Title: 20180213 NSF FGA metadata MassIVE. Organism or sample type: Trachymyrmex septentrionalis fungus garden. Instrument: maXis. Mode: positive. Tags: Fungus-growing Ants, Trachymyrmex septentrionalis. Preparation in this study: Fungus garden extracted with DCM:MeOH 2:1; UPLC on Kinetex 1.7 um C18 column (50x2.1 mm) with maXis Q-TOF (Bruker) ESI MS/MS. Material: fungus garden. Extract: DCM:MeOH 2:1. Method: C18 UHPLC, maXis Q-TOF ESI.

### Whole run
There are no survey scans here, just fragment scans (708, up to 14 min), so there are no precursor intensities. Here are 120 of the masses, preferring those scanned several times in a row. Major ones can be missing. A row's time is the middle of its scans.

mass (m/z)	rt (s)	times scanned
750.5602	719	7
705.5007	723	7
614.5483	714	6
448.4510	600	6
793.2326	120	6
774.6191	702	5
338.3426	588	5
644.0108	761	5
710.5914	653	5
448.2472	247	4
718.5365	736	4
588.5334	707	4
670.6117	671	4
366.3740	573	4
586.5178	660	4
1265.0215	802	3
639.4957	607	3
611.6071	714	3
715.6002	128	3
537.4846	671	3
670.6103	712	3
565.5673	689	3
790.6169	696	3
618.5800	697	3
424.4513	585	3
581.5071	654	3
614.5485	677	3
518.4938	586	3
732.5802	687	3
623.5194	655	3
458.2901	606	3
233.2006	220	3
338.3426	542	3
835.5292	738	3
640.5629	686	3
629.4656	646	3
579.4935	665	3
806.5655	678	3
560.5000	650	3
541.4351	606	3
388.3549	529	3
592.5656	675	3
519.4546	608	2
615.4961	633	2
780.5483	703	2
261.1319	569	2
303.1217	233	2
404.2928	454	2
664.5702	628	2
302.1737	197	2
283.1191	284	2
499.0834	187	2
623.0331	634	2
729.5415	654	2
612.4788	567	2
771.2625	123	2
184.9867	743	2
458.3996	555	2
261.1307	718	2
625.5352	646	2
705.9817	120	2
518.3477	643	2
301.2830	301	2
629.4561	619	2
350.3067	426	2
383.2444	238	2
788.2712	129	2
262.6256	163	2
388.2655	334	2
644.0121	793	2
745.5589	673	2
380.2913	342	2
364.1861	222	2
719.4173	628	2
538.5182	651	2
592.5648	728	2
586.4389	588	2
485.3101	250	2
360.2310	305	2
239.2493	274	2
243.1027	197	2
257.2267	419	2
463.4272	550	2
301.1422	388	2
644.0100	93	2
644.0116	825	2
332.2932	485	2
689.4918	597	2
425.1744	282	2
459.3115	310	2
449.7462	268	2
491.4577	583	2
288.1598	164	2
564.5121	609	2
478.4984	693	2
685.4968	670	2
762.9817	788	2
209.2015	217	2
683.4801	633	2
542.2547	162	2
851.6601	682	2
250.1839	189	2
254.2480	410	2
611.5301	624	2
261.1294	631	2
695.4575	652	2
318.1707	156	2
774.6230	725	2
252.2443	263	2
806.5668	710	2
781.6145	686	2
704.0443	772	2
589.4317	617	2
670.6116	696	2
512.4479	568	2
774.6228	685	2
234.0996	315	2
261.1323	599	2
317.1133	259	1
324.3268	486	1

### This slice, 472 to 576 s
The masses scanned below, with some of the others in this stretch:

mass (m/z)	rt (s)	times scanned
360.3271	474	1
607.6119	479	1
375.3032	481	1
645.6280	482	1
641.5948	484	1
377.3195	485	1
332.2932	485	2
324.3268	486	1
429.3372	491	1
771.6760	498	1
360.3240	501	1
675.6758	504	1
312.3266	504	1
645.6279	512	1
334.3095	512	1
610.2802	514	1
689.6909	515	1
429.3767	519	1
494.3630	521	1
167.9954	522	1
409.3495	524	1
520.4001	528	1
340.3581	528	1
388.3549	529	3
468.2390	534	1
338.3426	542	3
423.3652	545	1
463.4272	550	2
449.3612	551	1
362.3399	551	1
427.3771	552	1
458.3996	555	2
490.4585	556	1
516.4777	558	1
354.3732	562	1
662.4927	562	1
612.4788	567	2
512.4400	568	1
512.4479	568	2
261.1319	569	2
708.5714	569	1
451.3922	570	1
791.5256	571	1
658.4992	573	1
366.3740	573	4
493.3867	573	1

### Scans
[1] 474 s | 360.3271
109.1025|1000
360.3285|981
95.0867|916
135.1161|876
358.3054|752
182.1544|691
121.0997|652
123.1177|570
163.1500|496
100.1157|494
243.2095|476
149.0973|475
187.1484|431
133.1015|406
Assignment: Ion formula probably C24H42NO+.

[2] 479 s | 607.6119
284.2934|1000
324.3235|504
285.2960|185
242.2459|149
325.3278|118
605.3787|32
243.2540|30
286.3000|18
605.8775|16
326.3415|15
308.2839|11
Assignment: Ion formula probably C39H79N2O2+. (p = 0.69).
Ranked candidates for C39H78N2O2 [M+H]+:
N-[1-(octadecanoylamino)propyl]octadecanamide, CCCCCCCCCCCCCCCCCC(=O)NC(CC)NC(=O)CCCCCCCCCCCCCCCCC 11%
CCC(NC(=O)CCCCCCCCCCCCCCC(C)C)NC(=O)CCCCCCCCCCCCCCC(C)C 3%
none of these 86%
Annotated peaks:
242.2459: C15H32NO+
284.2934: C18H38NO+
324.3235: C21H42NO+

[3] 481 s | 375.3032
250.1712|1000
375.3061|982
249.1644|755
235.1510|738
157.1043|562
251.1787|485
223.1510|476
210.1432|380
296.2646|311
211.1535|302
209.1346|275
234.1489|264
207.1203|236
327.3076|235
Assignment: Ion formula probably C28H39+. Some main peaks are unassigned, so the spectrum may be mixed.

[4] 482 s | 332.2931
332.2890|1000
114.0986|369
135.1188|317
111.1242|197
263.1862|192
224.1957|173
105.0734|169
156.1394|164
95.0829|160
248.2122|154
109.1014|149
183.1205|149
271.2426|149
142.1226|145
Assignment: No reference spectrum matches. No confident formula. By mass alone: 109.1014 C8H13+.

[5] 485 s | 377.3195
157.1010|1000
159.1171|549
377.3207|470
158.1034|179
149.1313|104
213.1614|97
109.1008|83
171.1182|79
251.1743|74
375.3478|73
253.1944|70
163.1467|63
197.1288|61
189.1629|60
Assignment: Ion formula probably C28H41+. (p = 0.75).
Annotated peaks:
109.1008: C8H13+
149.1313: C11H17+
157.1010: C12H13+
159.1171: C12H15+
163.1467: C12H19+
189.1629: C14H21+ (loss of C14H20)
253.1944: C19H25+ (loss of C9H16)
377.3207: precursor

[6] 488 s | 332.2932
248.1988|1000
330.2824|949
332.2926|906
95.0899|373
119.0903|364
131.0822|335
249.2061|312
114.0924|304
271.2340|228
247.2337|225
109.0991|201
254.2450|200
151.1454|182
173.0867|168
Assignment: Ion formula probably C20H39NNaO+. Another ion of the same compound would help confirm this. Some main peaks are unassigned, so the spectrum may be mixed.

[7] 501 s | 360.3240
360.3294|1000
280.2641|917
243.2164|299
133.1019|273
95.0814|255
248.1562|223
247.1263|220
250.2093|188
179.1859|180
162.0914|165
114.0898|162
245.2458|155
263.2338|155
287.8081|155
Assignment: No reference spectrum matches. No confident formula. By mass alone: 133.1019 C10H13+.

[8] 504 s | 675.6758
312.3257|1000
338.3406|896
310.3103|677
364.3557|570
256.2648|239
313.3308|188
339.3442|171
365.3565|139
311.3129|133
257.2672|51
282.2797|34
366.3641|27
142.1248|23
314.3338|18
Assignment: Composition C44H87N2O2+; not identified further. This scan alone may not settle the call. (p = 0.91).
Annotated peaks:
256.2648: C16H34NO+
310.3103: C20H40NO+
312.3257: C20H42NO+
338.3406: C22H44NO+
364.3557: C24H46NO+

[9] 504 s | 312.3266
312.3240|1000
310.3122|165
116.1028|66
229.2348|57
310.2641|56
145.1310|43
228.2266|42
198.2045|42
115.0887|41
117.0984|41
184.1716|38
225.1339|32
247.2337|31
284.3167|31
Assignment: Ion formula probably C20H42NO+. This scan alone may not settle the call.

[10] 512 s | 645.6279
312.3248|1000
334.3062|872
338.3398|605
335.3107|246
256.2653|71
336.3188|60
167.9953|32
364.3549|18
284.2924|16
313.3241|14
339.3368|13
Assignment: Ion formula probably C40H82N2NaO2+. (p = 0.68). Likely class: Fatty Acyls.
Annotated peaks:
312.3248: C20H42NO+
334.3062: C20H41NNaO+
338.3398: C22H44NO+

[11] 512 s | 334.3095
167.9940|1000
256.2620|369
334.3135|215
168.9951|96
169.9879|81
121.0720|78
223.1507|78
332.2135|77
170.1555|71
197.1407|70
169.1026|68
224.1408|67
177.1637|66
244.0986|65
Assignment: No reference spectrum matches. No confident formula. Precursor loses C6H6 to 256.2620.

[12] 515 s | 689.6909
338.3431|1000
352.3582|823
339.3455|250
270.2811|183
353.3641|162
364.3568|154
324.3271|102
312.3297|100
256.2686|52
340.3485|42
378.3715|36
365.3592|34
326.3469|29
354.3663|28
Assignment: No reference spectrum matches. Formula candidates: C45H89N2O2+ 0.69. If right, neutral C45H88N2O2, [M+H]+. Assuming C45H89N2O2+: assigned product ions: 364.3568 C24H46NO+, 352.3582 C23H46NO+, 338.3431 C22H44NO+, 324.3271 C21H42NO+.

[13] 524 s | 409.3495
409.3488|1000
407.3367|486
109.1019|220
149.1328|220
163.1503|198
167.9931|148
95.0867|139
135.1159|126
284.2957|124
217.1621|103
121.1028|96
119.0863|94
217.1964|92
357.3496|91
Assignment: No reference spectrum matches. No confident formula. By mass alone: 149.1328 C11H17+, 119.0863 C9H11+, 109.1019 C8H13+, 95.0867 C7H11+.

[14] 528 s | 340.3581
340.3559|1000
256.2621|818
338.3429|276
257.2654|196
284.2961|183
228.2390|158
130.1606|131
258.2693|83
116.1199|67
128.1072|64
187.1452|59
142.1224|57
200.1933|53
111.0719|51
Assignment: Likely formula C22H45NO ([M+H]+, ion C22H46NO+). This scan alone may not settle the call. (p = 0.91).
Annotated peaks:
128.1072: C7H14NO+
142.1224: C8H16NO+ (loss of C14H30)
256.2621: C16H34NO+ (loss of C6H12)
284.2961: C18H38NO+ (loss of C4H8)
340.3559: precursor

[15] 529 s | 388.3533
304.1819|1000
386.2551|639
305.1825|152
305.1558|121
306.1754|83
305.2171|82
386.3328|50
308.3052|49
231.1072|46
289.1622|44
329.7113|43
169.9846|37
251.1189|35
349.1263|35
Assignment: Ion formula probably C26H46NO+. This scan alone may not settle the call. Some main peaks are unassigned, so the spectrum may be mixed.

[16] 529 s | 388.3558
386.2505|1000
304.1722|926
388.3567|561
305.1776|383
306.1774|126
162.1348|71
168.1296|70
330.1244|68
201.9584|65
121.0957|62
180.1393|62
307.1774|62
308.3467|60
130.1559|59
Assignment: Ion formula probably C26H46NO+. This scan alone may not settle the call. Some main peaks are unassigned, so the spectrum may be mixed.

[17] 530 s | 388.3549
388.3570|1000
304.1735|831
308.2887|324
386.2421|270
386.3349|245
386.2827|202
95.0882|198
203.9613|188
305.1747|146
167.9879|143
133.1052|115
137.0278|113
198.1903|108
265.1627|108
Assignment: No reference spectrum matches. No confident formula.

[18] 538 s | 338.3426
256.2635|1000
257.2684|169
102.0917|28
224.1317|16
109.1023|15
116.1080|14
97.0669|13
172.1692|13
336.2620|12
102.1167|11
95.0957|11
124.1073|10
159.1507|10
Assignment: [M+H]+ of C22H43NO; a weak lead is N-cyclohexylhexadecanamide, CCCCCCCCCCCCCCCC(=O)NC1CCCCC1 or something close to it. (p = 0.52).
Ranked candidates for C22H43NO [M+H]+:
N-cyclohexylhexadecanamide, CCCCCCCCCCCCCCCC(=O)NC1CCCCC1 43%
none of these 57%
Annotated peaks:
256.2635: C16H34NO+ (loss of C6H10)

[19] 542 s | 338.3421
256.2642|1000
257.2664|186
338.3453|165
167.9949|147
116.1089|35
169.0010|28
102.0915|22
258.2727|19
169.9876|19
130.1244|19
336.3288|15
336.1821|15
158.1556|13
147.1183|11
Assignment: Likely formula C22H43NO ([M+H]+, ion C22H44NO+). This scan alone may not settle the call. (p = 0.87).
Ranked candidates for C22H43NO [M+H]+:
N-cyclohexylhexadecanamide, CCCCCCCCCCCCCCCC(=O)NC1CCCCC1 31%
none of these 69%
Annotated peaks:
256.2642: C16H34NO+ (loss of C6H10)

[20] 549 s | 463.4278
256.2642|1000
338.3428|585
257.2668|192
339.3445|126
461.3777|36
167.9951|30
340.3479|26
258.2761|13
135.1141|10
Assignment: Ion formula probably C29H55N2O2+. (p = 0.85).
Ranked candidates for C29H54N2O2 [M+H]+:
N-cyclohexyl-N-(cyclohexylcarbamoyl)hexadecanamide, CCCCCCCCCCCCCCCC(=O)N(C(=O)NC1CCCCC1)C1CCCCC1 31%
none of these 69%
Annotated peaks:
256.2642: C16H34NO+
338.3428: C22H44NO+ (loss of C7H11NO)

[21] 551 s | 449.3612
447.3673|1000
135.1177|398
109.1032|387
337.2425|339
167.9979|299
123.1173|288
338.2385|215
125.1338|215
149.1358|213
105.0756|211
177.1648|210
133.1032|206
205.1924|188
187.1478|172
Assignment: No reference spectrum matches. No confident formula. By mass alone: 135.1177 C10H15+, 123.1173 C9H15+.

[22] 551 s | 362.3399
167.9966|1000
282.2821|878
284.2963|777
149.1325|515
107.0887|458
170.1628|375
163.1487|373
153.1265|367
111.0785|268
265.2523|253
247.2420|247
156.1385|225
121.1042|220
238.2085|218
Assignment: Composition C24H44NO+; not identified further. This scan alone may not settle the call. Some main peaks are unassigned, so the spectrum may be mixed.

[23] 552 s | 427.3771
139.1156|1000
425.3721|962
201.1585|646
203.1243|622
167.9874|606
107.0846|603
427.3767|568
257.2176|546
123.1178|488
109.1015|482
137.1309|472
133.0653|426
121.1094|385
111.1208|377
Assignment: Ion formula probably C26H51O4+. This scan alone may not settle the call. Some main peaks are unassigned, so the spectrum may be mixed.

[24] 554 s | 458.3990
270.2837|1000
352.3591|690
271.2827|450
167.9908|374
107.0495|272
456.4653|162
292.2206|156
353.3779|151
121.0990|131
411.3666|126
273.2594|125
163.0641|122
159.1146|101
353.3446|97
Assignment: Ion formula probably C30H52NO2+. Some main peaks are unassigned, so the spectrum may be mixed.

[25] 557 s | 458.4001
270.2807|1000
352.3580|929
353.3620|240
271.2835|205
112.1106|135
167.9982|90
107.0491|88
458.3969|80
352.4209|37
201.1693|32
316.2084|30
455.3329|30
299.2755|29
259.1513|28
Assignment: Ion formula probably C30H52NO2+. (p = 0.66).
Annotated peaks:
107.0491: C7H7O+
112.1106: C7H14N+
270.2807: C17H36NO+ (loss of C13H16O)
352.3580: C23H46NO+ (loss of C7H6O)
458.3969: precursor

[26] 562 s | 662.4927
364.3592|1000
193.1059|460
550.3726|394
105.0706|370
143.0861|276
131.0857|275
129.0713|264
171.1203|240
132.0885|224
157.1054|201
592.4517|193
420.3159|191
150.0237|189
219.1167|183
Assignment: Ion formula probably C37H69NNaO7+. Another ion of the same compound would help confirm this. (p = 0.61).
Annotated peaks:
105.0706: C8H9+
131.0857: C10H11+
143.0861: C11H11+
193.1059: C8H17O5+
219.1167: C17H15+
364.3592: C24H46NO+
550.3726: C29H53NNaO7+ (loss of C8H16)

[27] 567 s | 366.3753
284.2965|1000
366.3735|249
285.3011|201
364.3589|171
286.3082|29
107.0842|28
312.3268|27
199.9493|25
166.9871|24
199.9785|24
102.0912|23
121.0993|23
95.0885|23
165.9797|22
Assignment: [M+H]+ of C24H47NO; a weak lead is N-cyclohexyloctadecanamide, CCCCCCCCCCCCCCCCCC(=O)NC1CCCCC1 or something close to it. (p = 0.62).
Annotated peaks:
284.2965: C18H38NO+ (loss of C6H10)
366.3735: precursor

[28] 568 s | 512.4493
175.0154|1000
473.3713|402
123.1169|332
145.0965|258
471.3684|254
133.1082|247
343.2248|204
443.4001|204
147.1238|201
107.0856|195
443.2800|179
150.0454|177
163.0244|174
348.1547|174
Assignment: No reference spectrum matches. No confident formula. By mass alone: 147.1238 C5H15N4O+, 123.1169 C9H15+, 107.0856 C8H11+.

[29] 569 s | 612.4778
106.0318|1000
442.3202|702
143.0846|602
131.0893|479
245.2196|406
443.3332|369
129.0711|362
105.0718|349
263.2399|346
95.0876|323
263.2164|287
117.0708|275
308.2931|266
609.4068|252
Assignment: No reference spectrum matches. No confident formula. By mass alone: 117.0708 C9H9+.

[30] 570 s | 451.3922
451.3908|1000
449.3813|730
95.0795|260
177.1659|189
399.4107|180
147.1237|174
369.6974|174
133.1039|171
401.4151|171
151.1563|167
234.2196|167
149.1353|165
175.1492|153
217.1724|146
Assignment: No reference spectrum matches. No confident formula. By mass alone: 147.1237 C5H15N4O+.

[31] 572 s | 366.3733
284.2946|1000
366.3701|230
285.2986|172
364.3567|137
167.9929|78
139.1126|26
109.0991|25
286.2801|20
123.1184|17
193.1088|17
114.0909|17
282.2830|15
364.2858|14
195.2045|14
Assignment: [M+H]+ of C24H47NO; a weak lead is N-cyclohexyloctadecanamide, CCCCCCCCCCCCCCCCCC(=O)NC1CCCCC1 or something close to it. (p = 0.63).
Annotated peaks:
284.2946: C18H38NO+ (loss of C6H10)
366.3701: precursor

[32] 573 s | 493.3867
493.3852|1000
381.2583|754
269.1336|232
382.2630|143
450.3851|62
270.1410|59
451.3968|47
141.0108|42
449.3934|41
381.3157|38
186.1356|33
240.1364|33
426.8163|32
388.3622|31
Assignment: Likely formula C28H54O5 ([M+Na]+, ion C28H54NaO5+). This scan alone may not settle the call. (p = 0.78).
Ranked candidates for C28H54O5 [M+Na]+:
2-ethylhexyl 6-[6-(2-ethylhexoxy)-6-oxohexoxy]hexanoate, CCCCC(CC)COC(=O)CCCCCOCCCCCC(=O)OCC(CC)CCCC 17%
none of these 83%
Annotated peaks:
381.2583: C20H38NaO5+ (loss of C8H16)
449.3934: C27H54NaO3+ (loss of CO2)
493.3852: precursor

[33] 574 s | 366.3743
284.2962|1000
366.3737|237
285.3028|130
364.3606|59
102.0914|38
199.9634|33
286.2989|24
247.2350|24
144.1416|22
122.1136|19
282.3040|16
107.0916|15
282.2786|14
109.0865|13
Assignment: [M+H]+ of C24H47NO; a weak lead is N-cyclohexyloctadecanamide, CCCCCCCCCCCCCCCCCC(=O)NC1CCCCC1 or something close to it. (p = 0.63).
Annotated peaks:
284.2962: C18H38NO+ (loss of C6H10)
366.3737: precursor

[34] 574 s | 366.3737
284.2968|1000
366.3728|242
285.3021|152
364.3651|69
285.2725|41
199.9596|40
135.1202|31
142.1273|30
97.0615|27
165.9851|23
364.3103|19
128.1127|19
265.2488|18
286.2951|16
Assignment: Composition C24H48NO+; not identified further. This scan alone may not settle the call.

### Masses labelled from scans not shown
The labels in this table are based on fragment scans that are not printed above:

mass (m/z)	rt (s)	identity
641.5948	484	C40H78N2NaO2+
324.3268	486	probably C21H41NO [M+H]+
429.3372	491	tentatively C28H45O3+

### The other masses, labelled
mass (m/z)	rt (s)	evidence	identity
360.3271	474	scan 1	tentatively C24H42NO+
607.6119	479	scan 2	tentatively C39H79N2O2+
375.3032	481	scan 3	tentatively C28H39+ (the spectrum may be mixed)
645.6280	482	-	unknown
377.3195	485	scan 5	tentatively C28H41+
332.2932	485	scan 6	tentatively C20H39NNaO+ (the spectrum may be mixed)
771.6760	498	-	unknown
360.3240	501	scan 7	unknown
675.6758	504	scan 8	probably C44H87N2O2+
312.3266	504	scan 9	tentatively C20H42NO+
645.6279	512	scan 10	tentatively C40H82N2NaO2+
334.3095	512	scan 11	unknown
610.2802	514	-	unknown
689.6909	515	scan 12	unknown
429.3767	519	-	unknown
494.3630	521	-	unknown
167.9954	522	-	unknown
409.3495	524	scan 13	unknown
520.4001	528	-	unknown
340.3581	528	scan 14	probably C22H45NO [M+H]+
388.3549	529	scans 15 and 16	tentatively C26H46NO+ (the spectrum may be mixed)
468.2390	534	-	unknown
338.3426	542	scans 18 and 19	tentatively N-cyclohexylhexadecanamide or an isomer, C22H43NO [M+H]+, usually a lab contaminant
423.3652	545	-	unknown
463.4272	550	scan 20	tentatively C29H55N2O2+
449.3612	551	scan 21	unknown
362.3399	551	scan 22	probably C24H44NO+ (the spectrum may be mixed)
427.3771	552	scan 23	tentatively C26H51O4+ (the spectrum may be mixed)
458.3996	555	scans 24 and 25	tentatively C30H52NO2+ (the spectrum may be mixed)
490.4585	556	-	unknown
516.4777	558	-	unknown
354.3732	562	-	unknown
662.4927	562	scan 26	tentatively C37H69NNaO7+
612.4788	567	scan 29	unknown
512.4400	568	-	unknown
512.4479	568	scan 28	unknown
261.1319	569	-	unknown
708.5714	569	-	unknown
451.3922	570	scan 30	unknown
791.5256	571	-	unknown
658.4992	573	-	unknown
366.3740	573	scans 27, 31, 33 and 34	tentatively N-cyclohexyloctadecanamide or an isomer, C24H47NO [M+H]+, usually a lab contaminant
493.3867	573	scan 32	probably C28H54O5 [M+Na]+